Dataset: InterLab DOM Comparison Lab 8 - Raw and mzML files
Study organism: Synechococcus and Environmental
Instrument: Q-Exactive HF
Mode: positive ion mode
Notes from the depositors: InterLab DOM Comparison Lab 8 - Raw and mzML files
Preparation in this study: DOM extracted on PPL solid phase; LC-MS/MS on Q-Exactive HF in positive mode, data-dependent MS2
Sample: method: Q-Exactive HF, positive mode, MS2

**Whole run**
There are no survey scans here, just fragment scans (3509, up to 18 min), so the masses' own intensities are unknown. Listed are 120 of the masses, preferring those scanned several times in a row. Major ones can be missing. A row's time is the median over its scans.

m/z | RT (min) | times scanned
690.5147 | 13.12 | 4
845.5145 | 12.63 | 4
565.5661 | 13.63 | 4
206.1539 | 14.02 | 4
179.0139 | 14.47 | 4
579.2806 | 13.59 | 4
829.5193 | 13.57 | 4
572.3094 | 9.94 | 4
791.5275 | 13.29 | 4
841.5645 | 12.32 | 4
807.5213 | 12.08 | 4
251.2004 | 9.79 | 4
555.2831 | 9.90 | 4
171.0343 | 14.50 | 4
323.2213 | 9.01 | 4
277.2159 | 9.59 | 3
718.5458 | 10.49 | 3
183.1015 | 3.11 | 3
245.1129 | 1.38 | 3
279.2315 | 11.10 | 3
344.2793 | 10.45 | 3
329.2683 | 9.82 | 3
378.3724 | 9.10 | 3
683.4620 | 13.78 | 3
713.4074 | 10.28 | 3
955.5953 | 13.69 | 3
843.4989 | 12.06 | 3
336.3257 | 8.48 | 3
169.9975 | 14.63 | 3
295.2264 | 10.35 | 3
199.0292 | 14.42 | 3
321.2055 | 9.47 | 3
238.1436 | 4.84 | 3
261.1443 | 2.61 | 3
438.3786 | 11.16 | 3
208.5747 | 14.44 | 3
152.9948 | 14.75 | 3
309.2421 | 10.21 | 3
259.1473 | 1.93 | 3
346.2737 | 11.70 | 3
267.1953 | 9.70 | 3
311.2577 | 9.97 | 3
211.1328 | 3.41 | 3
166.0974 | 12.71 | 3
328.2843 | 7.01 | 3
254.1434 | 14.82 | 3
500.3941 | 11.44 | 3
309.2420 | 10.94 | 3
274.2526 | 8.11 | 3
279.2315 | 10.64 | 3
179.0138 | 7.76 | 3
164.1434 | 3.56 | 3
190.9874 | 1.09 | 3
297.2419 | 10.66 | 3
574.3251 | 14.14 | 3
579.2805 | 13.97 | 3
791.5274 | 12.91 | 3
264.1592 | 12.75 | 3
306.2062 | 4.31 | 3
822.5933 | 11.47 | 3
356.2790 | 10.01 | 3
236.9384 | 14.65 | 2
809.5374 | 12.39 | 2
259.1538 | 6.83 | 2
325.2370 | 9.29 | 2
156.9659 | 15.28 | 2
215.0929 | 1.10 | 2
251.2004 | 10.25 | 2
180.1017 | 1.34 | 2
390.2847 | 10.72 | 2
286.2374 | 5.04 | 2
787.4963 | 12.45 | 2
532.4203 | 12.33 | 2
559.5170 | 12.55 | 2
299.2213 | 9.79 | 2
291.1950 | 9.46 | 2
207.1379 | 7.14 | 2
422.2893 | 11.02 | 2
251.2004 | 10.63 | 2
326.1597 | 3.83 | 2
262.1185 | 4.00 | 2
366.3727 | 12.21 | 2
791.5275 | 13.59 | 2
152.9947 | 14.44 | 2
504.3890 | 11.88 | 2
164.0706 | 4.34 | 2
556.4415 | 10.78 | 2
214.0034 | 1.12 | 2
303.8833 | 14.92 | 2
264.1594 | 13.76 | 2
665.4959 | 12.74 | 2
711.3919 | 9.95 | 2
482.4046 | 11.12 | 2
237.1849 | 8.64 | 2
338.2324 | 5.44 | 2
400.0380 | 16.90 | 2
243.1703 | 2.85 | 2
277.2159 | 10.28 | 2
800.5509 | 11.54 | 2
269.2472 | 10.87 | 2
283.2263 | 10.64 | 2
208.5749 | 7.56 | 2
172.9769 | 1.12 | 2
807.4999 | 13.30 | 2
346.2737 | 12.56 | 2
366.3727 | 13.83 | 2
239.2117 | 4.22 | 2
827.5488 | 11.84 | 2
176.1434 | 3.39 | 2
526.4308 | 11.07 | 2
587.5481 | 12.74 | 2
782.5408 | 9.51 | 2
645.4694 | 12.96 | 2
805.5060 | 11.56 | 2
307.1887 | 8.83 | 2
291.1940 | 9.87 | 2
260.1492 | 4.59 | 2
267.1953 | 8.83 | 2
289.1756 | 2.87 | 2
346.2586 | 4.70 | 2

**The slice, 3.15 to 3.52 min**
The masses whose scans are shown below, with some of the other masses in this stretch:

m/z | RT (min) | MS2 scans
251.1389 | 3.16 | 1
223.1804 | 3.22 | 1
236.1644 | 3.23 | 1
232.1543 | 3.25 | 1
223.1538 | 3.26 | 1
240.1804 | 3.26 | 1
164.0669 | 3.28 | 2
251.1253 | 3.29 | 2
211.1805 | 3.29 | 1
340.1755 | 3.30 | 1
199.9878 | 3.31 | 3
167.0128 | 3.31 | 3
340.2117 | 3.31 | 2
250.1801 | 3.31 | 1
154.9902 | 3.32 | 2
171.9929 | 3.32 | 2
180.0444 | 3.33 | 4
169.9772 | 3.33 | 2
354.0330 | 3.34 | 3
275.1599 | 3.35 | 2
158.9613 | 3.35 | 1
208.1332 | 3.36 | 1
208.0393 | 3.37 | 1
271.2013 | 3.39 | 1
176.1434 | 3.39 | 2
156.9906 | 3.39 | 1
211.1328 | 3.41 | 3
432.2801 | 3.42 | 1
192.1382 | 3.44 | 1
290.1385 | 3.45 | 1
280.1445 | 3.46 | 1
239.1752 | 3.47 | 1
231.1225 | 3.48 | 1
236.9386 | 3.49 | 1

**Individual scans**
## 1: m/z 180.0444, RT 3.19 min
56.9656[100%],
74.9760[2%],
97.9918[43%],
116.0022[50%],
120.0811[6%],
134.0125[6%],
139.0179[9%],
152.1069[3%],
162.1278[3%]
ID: Likely calcium adduct ion: CaC6H10N3O+. (p = 0.77)

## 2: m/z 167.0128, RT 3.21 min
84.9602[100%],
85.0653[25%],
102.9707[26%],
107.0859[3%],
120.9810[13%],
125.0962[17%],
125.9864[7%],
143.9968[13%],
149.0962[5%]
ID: Likely calcium adduct ion: CaC5H7N2O2+. (p = 0.54)

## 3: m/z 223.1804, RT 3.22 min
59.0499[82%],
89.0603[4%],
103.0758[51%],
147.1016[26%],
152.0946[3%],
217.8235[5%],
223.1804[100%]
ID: No annotation.

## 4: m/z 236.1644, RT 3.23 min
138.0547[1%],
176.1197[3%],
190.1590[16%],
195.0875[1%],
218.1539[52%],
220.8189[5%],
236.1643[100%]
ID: Likely formula C14H21NO2 ([M+H]+, ion C14H22NO2+). (p = 0.98). Class: Pyridines and derivatives.
Peak assignments: 236.1643 C14H22NO2+ (precursor); 218.1539 C14H20NO+; 190.1590 C13H20N+

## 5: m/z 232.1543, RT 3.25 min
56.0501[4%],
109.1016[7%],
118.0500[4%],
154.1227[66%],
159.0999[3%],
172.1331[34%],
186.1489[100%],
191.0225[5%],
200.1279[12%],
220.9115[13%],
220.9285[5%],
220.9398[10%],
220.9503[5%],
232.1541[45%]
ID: The ion is C11H22NO4+. (p = 1.00). Class: Carboxylic acids and derivatives.
Peak assignments: 232.1541 C11H22NO4+ (precursor); 200.1279 C10H18NO3+; 186.1489 C10H20NO2+; 172.1331 C9H18NO2+; 154.1227 C9H16NO+; 118.0500 C4H8NO3+; 109.1016 C8H13+

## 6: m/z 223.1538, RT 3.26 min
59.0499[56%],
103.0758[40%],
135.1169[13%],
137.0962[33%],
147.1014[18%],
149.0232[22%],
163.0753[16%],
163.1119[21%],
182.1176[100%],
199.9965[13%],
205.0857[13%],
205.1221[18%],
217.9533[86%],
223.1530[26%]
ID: Likely formula C10H22O5 ([M+H]+, ion C10H23O5+).

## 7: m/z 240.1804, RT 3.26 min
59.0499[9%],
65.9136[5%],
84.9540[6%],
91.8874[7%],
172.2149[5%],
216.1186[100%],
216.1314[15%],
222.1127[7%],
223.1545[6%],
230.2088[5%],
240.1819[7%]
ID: Comes out with scan 6, and the two masses fit one molecule, C10H22O5, as [M+H]+ there and [M+NH4]+ here. That would make the ion C10H26NO5+.

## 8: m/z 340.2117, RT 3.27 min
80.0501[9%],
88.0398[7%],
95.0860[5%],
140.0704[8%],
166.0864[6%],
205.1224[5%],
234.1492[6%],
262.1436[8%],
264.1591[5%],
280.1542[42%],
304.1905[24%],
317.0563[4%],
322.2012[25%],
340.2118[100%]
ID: The ion is C18H30NO5+. (p = 0.99).
Peak assignments: 340.2118 C18H30NO5+ (precursor); 322.2012 C18H28NO4+; 304.1905 C18H26NO3+; 280.1542 C15H22NO4+; 264.1591 C15H22NO3+; 262.1436 C15H20NO3+; 234.1492 C14H20NO2+; 205.1224 C13H17O2+; 166.0864 C9H12NO2+; 140.0704 C7H10NO2+; 95.0860 C7H11+; 88.0398 C3H6NO2+; 80.0501 C5H6N+

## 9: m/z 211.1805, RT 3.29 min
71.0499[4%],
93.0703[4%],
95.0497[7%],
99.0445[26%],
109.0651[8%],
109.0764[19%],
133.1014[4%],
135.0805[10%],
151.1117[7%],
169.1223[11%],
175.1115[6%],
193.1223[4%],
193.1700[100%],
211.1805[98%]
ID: Likely formula C12H22N2O ([M+H]+, ion C12H23N2O+). (p = 0.81).
Peak assignments: 211.1805 C12H23N2O+ (precursor); 193.1700 C12H21N2+; 151.1117 C10H15O+; 133.1014 C10H13+; 109.0764 C6H9N2+; 109.0651 C7H9O+; 95.0497 C6H7O+; 93.0703 C7H9+

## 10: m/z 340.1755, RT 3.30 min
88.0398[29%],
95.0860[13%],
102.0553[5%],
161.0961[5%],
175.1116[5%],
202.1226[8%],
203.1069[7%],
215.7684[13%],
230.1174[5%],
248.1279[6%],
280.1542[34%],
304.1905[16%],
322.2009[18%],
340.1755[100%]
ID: Likely formula C17H25NO6 ([M+H]+, ion C17H26NO6+). (p = 0.75).
Peak assignments: 340.1755 C17H26NO6+ (precursor); 280.1542 C15H22NO4+; 248.1279 C14H18NO3+; 230.1174 C14H16NO2+; 203.1069 C13H15O2+; 202.1226 C13H16NO+; 175.1116 C12H15O+; 161.0961 C11H13O+; 102.0553 C4H8NO2+; 95.0860 C7H11+; 88.0398 C3H6NO2+

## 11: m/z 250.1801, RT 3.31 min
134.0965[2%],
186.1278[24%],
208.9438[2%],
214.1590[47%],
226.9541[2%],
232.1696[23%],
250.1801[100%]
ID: Likely formula C15H23NO2 ([M+H]+, ion C15H24NO2+). (p = 0.95).
Peak assignments: 250.1801 C15H24NO2+ (precursor); 232.1696 C15H22NO+; 214.1590 C15H20N+; 186.1278 C13H16N+

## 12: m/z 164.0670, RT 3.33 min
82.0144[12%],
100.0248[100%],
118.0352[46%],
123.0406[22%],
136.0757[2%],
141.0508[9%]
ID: Likely magnesium adduct ion: MgC6H10N3O+. (p = 0.56)

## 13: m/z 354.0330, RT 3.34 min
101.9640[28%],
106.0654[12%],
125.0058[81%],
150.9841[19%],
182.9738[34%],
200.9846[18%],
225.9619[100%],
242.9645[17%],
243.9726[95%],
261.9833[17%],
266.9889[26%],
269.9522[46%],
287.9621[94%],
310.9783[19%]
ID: Reads as inorganic or metal-containing ion. (p = 0.80)

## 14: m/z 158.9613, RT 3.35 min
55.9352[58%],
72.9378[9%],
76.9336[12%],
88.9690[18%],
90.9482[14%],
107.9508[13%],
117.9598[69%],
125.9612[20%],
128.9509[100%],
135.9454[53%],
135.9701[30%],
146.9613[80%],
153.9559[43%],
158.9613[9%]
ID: Reads as salt cluster ion. (p = 0.80)

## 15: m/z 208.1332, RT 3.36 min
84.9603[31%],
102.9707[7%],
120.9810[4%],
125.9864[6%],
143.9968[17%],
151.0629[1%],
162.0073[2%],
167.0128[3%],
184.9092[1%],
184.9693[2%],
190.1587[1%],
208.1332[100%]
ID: Tentative composition C12H18NO2+.

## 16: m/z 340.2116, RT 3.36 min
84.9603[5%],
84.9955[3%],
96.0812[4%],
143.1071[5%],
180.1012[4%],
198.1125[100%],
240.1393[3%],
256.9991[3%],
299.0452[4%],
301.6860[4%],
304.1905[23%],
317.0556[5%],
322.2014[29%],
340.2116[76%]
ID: Likely formula C18H29NO5 ([M+H]+, ion C18H30NO5+). (p = 0.83).
Peak assignments: 340.2116 C18H30NO5+ (precursor); 322.2014 C18H28NO4+; 304.1905 C18H26NO3+; 198.1125 C10H16NO3+; 143.1071 C8H15O2+

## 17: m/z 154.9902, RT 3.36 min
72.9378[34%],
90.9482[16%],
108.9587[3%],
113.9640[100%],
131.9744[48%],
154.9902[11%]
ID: Reads as inorganic or metal-containing ion. (p = 0.80)

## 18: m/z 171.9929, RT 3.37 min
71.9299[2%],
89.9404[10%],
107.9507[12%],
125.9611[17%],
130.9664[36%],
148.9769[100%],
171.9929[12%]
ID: Reads as inorganic or metal-containing ion. (p = 0.80)

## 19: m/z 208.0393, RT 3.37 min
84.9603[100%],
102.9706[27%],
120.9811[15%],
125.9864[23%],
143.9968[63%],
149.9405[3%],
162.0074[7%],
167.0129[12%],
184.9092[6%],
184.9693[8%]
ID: Likely calcium adduct ion: CaC7H10N3O2+. (p = 0.80)

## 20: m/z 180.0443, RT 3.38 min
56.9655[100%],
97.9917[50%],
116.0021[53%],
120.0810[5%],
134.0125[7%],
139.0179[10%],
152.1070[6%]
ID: Likely calcium adduct ion: CaC6H10N3O+. (p = 0.94)

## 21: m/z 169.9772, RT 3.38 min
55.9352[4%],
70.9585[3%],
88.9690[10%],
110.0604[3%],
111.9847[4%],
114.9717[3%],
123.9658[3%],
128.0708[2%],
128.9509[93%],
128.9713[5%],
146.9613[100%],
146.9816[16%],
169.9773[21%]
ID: Reads as inorganic or metal-containing ion. (p = 0.80)

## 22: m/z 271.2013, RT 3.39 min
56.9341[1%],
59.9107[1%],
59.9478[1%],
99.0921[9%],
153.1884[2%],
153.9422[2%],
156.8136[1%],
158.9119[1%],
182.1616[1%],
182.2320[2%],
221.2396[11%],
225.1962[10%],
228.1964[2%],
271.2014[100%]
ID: Precursor loses HNCO to 228.1964, CH2O2 to 225.1962. By mass alone: 99.0921 C5H11N2+.

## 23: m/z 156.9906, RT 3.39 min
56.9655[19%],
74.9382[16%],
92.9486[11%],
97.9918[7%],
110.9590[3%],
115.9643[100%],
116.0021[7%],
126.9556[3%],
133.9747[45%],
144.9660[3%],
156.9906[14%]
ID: Reads as inorganic or metal-containing ion. (p = 0.80)

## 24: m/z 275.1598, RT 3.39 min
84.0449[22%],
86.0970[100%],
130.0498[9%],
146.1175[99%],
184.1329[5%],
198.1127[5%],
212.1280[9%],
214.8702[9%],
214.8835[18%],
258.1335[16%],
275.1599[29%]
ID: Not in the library, but it fragments like gamma-Glutamylleucine (CC(C)CC(NC(=O)CCC(N)C(=O)O)C(=O)O) offset by +14.0157 = +CH2. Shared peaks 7, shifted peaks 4. Likely C12H22N2O5, observed as [M+H]+. Most simply one more CH2 (methylated form or homolog), position undetermined.
Peak assignments: 275.1599 C12H23N2O5+ (precursor); 258.1335 C12H20NO5+; 212.1280 C11H18NO3+; 198.1127 C10H16NO3+; 184.1329 C10H18NO2+; 146.1175 C7H16NO2+; 130.0498 C5H8NO3+; 86.0970 C5H12N+; 84.0449 C4H6NO+

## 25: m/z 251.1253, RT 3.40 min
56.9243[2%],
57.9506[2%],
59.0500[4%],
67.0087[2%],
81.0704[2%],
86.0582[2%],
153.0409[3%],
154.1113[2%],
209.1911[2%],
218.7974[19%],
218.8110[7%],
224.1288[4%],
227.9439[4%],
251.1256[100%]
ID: Tentative composition C12H20NaO4+. This ion alone may not settle the call.

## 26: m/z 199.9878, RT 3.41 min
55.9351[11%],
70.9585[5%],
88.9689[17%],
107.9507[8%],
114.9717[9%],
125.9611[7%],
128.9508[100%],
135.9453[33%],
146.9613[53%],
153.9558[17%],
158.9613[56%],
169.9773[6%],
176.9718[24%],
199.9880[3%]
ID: Reads as inorganic or metal-containing ion. (p = 0.80)

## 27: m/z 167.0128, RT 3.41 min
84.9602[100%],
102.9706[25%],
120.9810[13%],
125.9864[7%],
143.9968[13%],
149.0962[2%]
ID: Reads as inorganic or metal-containing ion. (p = 0.80)

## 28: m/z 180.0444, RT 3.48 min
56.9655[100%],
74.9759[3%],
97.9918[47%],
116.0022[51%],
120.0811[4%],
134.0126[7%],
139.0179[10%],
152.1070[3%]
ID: Likely calcium adduct ion: CaC6H10N3O+. (p = 0.94)

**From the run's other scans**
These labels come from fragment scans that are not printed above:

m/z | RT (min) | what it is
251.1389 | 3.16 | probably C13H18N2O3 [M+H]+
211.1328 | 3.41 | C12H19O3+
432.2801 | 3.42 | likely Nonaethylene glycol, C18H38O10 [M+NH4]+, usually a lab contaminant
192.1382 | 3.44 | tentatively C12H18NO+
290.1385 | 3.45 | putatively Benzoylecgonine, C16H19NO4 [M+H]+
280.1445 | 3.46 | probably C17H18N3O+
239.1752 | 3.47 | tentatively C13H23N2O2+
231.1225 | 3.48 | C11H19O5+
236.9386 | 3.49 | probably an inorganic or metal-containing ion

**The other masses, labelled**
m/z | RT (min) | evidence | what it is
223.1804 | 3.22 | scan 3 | not assigned
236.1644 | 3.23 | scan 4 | probably C14H21NO2 [M+H]+
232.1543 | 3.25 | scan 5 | C11H22NO4+
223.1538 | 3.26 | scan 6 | probably C10H22O5 [M+H]+
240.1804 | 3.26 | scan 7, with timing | probably [M+NH4]+ of the molecule that gives 223.1538 (C10H22O5)
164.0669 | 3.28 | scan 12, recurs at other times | probably a magnesium adduct ion (perhaps background, or a peak's tail)
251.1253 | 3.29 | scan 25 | tentatively C12H20NaO4+
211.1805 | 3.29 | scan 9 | probably C12H22N2O [M+H]+
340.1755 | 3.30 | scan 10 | probably C17H25NO6 [M+H]+
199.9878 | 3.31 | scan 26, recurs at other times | probably an inorganic or metal-containing ion (perhaps background, or a peak's tail)
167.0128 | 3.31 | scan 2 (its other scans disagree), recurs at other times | probably a calcium adduct ion (perhaps background, or a peak's tail)
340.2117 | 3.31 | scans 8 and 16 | probably C18H29NO5 [M+H]+
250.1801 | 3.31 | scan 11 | probably C15H23NO2 [M+H]+
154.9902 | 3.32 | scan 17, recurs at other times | probably an inorganic or metal-containing ion (perhaps background, or a peak's tail)
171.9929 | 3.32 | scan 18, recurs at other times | probably an inorganic or metal-containing ion (perhaps background, or a peak's tail)
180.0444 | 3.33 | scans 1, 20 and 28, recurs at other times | probably a calcium adduct ion (perhaps background, or a peak's tail)
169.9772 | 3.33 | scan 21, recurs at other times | probably an inorganic or metal-containing ion (perhaps background, or a peak's tail)
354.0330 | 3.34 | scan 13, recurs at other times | probably an inorganic or metal-containing ion (perhaps background, or a peak's tail)
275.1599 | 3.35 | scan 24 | probably C12H22N2O5 [M+H]+
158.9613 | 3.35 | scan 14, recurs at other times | probably a salt cluster ion (perhaps background, or a peak's tail)
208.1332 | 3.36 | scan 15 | tentatively C12H18NO2+
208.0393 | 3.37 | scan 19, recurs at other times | probably a calcium adduct ion (perhaps background, or a peak's tail)
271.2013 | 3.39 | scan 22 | not assigned
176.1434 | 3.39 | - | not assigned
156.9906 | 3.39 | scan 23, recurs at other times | probably an inorganic or metal-containing ion (perhaps background, or a peak's tail)

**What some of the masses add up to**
- At 3.26 min, 2 masses probably come from one molecule, C10H22O5: 223.1538 [M+H]+ and 240.1804 [M+NH4]+.